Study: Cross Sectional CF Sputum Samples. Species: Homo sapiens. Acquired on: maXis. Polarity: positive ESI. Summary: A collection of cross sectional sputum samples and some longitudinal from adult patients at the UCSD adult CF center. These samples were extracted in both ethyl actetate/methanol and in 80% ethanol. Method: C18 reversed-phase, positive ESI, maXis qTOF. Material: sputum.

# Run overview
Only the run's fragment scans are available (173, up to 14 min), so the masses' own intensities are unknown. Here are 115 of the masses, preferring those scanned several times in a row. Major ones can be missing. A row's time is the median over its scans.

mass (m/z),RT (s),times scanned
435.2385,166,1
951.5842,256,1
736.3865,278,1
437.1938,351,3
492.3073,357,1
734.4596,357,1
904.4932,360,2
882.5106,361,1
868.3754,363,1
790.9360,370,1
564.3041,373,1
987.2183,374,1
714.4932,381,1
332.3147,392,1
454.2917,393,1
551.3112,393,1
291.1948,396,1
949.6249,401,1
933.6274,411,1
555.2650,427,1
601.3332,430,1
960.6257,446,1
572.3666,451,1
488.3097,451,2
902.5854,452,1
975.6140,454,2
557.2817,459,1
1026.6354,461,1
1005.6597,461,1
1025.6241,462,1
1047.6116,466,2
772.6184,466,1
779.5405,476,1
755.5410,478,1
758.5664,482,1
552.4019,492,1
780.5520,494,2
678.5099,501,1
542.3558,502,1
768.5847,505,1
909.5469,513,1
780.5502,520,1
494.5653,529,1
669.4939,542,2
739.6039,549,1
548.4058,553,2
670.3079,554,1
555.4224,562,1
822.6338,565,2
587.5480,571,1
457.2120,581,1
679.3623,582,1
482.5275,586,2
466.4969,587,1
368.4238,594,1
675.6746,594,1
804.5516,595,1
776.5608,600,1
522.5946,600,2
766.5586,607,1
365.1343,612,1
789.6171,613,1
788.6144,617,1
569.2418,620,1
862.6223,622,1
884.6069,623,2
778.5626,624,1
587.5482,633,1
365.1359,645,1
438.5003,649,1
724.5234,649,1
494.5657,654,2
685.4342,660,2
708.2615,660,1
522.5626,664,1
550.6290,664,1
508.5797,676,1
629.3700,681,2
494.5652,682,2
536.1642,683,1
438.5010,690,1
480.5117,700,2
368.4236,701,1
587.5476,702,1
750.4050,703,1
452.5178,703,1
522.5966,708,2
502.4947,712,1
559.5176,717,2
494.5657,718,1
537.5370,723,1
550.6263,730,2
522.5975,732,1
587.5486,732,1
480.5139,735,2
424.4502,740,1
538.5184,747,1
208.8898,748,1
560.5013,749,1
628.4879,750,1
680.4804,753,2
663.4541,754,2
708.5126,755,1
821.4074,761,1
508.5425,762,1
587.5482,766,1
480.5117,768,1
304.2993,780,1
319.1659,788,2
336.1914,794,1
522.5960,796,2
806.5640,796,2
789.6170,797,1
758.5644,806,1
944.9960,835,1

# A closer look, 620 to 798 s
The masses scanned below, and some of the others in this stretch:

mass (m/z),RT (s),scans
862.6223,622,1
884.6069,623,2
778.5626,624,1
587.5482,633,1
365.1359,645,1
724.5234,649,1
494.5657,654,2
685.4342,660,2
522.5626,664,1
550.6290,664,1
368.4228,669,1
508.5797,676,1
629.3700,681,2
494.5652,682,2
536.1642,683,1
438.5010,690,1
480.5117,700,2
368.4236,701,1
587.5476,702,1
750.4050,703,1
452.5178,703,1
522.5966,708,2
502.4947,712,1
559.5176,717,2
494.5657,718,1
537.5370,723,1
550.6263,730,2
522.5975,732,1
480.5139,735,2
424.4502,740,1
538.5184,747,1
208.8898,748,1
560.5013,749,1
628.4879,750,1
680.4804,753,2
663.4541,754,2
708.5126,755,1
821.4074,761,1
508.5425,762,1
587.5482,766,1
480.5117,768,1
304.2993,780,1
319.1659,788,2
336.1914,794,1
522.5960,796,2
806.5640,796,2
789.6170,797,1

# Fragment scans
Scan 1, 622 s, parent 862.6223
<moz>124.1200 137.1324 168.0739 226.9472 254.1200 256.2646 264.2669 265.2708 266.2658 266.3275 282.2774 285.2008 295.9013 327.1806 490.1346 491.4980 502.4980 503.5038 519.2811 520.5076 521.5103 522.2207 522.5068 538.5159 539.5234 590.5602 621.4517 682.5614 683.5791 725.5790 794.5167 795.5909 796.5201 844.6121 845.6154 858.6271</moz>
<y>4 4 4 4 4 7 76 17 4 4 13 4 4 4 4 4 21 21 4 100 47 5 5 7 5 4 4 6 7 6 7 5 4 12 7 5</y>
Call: [M+H]+ of C46H87NO13. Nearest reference: Hex2Cer 18:1;O2/16:0; the fit is partial.
Annotated peaks:
256.2646 = C16H34NO+
264.2669 = C18H34N+
282.2774 = C18H36NO+
502.4980 = C34H64NO+
520.5076 = C34H66NO2+
538.5159 = C34H68NO3+
682.5614 = C40H76NO7+
844.6121 = C46H86NO12+

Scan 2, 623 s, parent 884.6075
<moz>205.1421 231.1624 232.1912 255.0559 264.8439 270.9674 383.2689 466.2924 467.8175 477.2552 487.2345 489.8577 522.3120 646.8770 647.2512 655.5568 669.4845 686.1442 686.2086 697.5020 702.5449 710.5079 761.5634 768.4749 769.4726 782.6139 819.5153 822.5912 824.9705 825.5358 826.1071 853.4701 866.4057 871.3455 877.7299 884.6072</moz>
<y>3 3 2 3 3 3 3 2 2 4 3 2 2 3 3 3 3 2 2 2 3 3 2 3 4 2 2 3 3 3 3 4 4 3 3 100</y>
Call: Comes out with scan 1, and together they fit one molecule, C46H87NO13, as [M+H]+ there and [M+Na]+ here. So this ion is probably C46H87NNaO13+.

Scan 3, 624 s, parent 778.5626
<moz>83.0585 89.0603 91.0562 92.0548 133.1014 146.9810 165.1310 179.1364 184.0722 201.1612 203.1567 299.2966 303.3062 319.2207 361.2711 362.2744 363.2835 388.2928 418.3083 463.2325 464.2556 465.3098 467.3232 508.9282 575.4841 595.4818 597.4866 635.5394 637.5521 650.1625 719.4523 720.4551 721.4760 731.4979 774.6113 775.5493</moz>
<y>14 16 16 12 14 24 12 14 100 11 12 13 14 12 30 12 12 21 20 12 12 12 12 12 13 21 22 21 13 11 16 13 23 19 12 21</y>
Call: Neutral losses: C8H13NO5 to 575.4841. Low-mass fragments fit 133.1014 C10H13+, 89.0603 C4H9O2+. Formula: undetermined. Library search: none.

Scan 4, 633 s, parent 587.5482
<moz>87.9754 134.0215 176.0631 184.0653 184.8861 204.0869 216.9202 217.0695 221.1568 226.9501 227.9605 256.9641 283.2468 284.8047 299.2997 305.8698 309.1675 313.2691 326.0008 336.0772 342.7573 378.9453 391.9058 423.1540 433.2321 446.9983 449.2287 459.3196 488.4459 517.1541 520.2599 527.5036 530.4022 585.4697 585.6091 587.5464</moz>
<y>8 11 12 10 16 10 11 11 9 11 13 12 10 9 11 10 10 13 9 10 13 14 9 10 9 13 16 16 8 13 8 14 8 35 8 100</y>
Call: Best ion formula, uncertain: C36H72N2NaO2+. This ion alone may not settle the call. Much of the strong signal is not assigned to this ion.

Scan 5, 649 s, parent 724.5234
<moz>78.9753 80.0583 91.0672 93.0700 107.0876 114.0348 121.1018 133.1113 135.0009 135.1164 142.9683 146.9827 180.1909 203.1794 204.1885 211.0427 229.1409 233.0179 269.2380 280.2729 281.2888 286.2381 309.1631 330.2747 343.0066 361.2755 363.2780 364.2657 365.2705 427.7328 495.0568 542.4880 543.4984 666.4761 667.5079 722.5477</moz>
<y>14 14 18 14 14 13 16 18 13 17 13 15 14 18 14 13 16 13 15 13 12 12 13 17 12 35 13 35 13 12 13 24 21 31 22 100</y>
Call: Best ion formula, uncertain: C41H75NO7P+. A better scan would help confirm this.

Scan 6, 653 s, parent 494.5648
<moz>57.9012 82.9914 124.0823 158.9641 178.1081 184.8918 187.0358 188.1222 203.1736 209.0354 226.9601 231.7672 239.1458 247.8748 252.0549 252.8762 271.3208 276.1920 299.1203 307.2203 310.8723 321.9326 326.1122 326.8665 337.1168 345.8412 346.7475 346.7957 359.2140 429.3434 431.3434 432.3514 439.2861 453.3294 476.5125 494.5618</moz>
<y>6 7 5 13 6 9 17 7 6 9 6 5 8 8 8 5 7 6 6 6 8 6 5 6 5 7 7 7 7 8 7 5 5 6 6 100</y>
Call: Best ion formula, uncertain: C34H72N+. A better scan would help confirm this.

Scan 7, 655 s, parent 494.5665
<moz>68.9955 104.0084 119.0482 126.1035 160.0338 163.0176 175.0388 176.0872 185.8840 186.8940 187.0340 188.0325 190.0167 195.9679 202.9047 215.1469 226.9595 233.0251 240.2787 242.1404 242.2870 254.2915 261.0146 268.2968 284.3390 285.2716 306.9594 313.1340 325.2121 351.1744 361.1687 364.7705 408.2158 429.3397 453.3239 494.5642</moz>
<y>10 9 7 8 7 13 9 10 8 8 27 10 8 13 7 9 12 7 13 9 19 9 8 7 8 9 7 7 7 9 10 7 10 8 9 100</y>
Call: Best ion formula, uncertain: C34H72N+. A better scan would help confirm this. Much of the strong signal is not assigned to this ion.

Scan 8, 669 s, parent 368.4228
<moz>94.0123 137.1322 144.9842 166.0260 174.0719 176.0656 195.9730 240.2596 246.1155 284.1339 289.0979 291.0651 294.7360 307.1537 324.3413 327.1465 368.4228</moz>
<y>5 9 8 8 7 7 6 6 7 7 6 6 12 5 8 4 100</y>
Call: Best ion formula, uncertain: C25H54N+. A better scan would help confirm this.

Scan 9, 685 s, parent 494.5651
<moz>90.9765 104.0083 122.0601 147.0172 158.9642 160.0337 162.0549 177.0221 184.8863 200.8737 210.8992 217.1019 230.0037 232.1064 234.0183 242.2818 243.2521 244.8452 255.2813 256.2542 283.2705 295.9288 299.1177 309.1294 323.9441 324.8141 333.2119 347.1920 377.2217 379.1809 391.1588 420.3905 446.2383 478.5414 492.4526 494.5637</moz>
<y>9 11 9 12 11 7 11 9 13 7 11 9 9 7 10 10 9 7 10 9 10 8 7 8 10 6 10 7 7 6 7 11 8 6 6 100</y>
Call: Best ion formula, uncertain: C34H72N+.

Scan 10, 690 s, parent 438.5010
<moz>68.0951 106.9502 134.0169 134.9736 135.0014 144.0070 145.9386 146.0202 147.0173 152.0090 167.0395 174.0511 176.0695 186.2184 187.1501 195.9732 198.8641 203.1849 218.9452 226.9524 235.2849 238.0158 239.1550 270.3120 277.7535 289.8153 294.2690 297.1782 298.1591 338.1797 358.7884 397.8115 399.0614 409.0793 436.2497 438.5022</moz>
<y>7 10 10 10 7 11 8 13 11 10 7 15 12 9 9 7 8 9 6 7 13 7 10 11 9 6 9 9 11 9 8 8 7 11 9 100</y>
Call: Best ion formula, uncertain: C30H64N+. A better scan would help confirm this. Much of the strong signal is not assigned to this ion.

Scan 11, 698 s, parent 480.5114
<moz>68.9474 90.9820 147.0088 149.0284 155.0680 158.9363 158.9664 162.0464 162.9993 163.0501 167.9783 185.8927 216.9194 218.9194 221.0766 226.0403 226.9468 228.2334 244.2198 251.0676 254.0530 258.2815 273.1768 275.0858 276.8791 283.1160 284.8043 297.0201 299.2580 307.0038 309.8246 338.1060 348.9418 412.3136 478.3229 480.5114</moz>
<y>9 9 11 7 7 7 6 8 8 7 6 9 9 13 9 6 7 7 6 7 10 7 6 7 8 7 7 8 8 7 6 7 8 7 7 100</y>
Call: Best ion formula, uncertain: C32H66NO+. A better scan would help confirm this.

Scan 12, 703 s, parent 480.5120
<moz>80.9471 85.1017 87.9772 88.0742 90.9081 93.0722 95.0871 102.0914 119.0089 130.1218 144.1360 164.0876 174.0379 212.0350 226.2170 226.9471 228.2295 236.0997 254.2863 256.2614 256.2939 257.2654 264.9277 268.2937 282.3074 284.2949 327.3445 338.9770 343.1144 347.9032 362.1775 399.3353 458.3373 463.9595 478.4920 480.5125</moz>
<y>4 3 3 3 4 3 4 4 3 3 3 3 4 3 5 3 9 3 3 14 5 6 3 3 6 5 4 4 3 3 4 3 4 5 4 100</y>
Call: Best ion formula, uncertain: C32H66NO+. A better scan would help confirm this.

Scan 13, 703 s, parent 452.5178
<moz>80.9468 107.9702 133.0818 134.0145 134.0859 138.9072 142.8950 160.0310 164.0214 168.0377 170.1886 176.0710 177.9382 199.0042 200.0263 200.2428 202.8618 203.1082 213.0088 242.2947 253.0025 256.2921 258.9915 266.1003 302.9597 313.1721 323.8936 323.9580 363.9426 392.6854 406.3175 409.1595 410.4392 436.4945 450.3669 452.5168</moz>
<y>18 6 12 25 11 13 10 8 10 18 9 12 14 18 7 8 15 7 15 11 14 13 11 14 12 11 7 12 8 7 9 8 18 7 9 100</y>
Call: Best ion formula, uncertain: C31H66N+. A better scan would help confirm this. Much of the strong signal is not assigned to this ion.

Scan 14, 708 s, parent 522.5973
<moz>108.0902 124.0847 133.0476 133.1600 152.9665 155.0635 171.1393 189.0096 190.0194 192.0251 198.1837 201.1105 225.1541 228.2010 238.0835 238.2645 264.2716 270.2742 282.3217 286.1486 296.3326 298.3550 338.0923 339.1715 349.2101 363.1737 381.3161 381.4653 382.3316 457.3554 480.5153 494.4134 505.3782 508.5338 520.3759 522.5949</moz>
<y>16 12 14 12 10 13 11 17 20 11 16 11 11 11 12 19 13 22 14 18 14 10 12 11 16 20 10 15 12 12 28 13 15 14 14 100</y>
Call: Best ion formula, uncertain: C36H76N+. Much of the strong signal is not assigned to this ion.

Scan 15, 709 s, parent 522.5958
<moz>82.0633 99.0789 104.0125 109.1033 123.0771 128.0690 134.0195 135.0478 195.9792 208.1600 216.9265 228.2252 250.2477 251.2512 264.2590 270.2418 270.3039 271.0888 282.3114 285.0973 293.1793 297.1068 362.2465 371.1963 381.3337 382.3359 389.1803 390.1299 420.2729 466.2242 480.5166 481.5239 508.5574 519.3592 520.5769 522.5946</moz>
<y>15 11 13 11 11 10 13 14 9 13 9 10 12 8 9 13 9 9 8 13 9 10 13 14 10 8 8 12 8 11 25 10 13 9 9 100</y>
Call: Best ion formula, uncertain: C36H76N+. A better scan would help confirm this. Much of the strong signal is not assigned to this ion.

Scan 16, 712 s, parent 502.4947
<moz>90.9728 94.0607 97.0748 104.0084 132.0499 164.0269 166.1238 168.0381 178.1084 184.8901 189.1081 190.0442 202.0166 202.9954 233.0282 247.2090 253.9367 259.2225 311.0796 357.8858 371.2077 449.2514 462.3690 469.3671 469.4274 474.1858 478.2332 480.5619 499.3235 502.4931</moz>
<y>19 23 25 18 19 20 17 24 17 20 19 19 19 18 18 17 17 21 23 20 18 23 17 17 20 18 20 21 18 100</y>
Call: Best ion formula, uncertain: C32H65NNaO+. This ion alone may not settle the call. Much of the strong signal is not assigned to this ion.

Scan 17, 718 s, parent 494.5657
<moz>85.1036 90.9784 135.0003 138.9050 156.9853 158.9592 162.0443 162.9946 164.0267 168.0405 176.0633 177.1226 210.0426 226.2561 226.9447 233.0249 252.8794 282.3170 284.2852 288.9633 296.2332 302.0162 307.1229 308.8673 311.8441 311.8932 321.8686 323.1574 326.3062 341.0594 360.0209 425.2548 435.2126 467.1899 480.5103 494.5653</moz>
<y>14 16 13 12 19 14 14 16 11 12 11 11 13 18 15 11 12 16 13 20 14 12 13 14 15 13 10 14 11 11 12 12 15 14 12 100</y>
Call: Best ion formula, uncertain: C34H72N+. Much of the strong signal is not assigned to this ion.

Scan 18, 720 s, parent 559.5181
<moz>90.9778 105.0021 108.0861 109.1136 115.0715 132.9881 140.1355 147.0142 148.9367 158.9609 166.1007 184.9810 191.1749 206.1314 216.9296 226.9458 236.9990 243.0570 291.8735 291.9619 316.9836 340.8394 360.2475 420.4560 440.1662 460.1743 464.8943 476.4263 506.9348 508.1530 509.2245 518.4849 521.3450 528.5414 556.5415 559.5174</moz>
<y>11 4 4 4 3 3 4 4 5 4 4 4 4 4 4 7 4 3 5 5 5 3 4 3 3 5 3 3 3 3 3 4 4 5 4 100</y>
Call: Best ion formula, uncertain: C34H68N2NaO2+. This ion alone may not settle the call.

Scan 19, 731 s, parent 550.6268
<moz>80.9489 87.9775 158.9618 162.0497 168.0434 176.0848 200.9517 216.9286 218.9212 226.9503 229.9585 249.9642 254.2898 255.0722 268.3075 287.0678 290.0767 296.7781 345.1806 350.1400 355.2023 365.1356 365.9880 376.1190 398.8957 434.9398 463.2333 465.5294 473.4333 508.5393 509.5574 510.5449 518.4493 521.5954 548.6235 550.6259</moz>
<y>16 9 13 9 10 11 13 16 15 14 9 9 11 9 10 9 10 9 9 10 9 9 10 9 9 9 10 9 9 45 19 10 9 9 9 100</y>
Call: Best ion formula, uncertain: C38H80N+. A better scan would help confirm this. Much of the strong signal is not assigned to this ion.

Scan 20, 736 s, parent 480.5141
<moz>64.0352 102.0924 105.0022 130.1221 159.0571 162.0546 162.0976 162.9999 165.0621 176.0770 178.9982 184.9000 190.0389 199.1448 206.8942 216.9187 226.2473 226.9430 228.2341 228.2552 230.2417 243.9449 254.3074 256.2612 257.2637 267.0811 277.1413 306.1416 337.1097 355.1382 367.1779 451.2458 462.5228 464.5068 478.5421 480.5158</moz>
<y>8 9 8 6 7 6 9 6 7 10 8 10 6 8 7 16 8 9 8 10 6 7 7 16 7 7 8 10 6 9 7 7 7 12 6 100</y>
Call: Best ion formula, uncertain: C32H66NO+.

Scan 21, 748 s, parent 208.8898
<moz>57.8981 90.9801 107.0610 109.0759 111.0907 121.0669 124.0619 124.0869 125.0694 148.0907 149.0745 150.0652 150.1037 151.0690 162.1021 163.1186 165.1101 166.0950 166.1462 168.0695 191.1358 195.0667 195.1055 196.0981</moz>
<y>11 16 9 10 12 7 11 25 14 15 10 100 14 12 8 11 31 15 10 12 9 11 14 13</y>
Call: Formula: undetermined. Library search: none.

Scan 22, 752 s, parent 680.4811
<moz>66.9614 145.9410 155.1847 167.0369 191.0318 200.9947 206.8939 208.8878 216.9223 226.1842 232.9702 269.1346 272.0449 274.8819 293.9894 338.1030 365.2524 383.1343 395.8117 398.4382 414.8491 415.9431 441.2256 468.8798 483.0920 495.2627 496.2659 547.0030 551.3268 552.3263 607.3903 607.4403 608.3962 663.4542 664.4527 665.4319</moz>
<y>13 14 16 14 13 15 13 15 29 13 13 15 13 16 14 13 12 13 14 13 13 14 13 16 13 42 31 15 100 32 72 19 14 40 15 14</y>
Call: Best ion formula, uncertain: C42H67NO4P+.

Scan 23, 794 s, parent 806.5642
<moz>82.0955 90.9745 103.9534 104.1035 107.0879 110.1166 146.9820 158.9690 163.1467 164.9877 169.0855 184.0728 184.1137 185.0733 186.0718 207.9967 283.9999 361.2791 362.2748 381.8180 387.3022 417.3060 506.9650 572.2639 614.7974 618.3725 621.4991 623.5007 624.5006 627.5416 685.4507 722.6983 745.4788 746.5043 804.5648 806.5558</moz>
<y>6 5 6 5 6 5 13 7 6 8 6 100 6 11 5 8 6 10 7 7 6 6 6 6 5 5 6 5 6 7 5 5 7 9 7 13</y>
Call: Best ion formula, uncertain: C46H81NO8P+. A better scan would help confirm this. (p = 0.88).
Annotated peaks:
158.9690 = CH4O7P+
169.0855 = C9H13O3+
624.5006 = C40H66NO4+

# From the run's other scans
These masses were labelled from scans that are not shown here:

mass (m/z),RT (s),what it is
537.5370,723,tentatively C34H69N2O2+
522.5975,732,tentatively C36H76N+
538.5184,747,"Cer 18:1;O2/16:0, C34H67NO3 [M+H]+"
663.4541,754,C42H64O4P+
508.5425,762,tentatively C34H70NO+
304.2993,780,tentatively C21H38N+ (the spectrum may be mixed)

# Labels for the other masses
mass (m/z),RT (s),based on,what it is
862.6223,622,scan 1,"tentatively Hex2Cer 18:1;O2/16:0 or an isomer, C46H87NO13 [M+H]+"
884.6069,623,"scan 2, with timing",probably [M+Na]+ of the molecule that gives 862.6223 (tentatively Hex2Cer 18:1;O2/16:0 or an isomer)
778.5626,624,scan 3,unknown
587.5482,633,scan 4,tentatively C36H72N2NaO2+ (the spectrum may be mixed)
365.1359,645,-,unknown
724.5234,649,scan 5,tentatively C41H75NO7P+
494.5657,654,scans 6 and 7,tentatively C34H72N+
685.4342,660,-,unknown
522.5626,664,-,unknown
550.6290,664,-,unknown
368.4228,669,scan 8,tentatively C25H54N+
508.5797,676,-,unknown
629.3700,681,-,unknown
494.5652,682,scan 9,tentatively C34H72N+
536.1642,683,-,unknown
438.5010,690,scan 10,tentatively C30H64N+ (the spectrum may be mixed)
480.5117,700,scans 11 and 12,tentatively C32H66NO+
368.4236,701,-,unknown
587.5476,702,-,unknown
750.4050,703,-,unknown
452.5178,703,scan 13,tentatively C31H66N+ (the spectrum may be mixed)
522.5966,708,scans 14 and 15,tentatively C36H76N+ (the spectrum may be mixed)
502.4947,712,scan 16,tentatively C32H65NNaO+ (the spectrum may be mixed)
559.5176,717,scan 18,tentatively C34H68N2NaO2+
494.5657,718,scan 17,tentatively C34H72N+ (the spectrum may be mixed)
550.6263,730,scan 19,tentatively C38H80N+ (the spectrum may be mixed)
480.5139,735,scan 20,tentatively C32H66NO+
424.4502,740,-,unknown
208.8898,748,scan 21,unknown
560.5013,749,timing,probably [M+Na]+ of the molecule that gives 538.5184 (Cer 18:1;O2/16:0)
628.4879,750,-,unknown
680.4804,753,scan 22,tentatively C42H67NO4P+
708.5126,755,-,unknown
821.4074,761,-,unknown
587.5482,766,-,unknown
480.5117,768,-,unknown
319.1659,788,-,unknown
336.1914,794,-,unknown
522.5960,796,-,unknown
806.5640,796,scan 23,tentatively C46H81NO8P+
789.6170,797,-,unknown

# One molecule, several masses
- At 622 s, 2 masses probably come from one molecule, tentatively Hex2Cer 18:1;O2/16:0 or an isomer (C46H87NO13): 862.6223 [M+H]+ and 884.6069 [M+Na]+.
- At 747 s, 2 masses probably come from one molecule, Cer 18:1;O2/16:0 (C34H67NO3): 538.5184 [M+H]+ and 560.5013 [M+Na]+.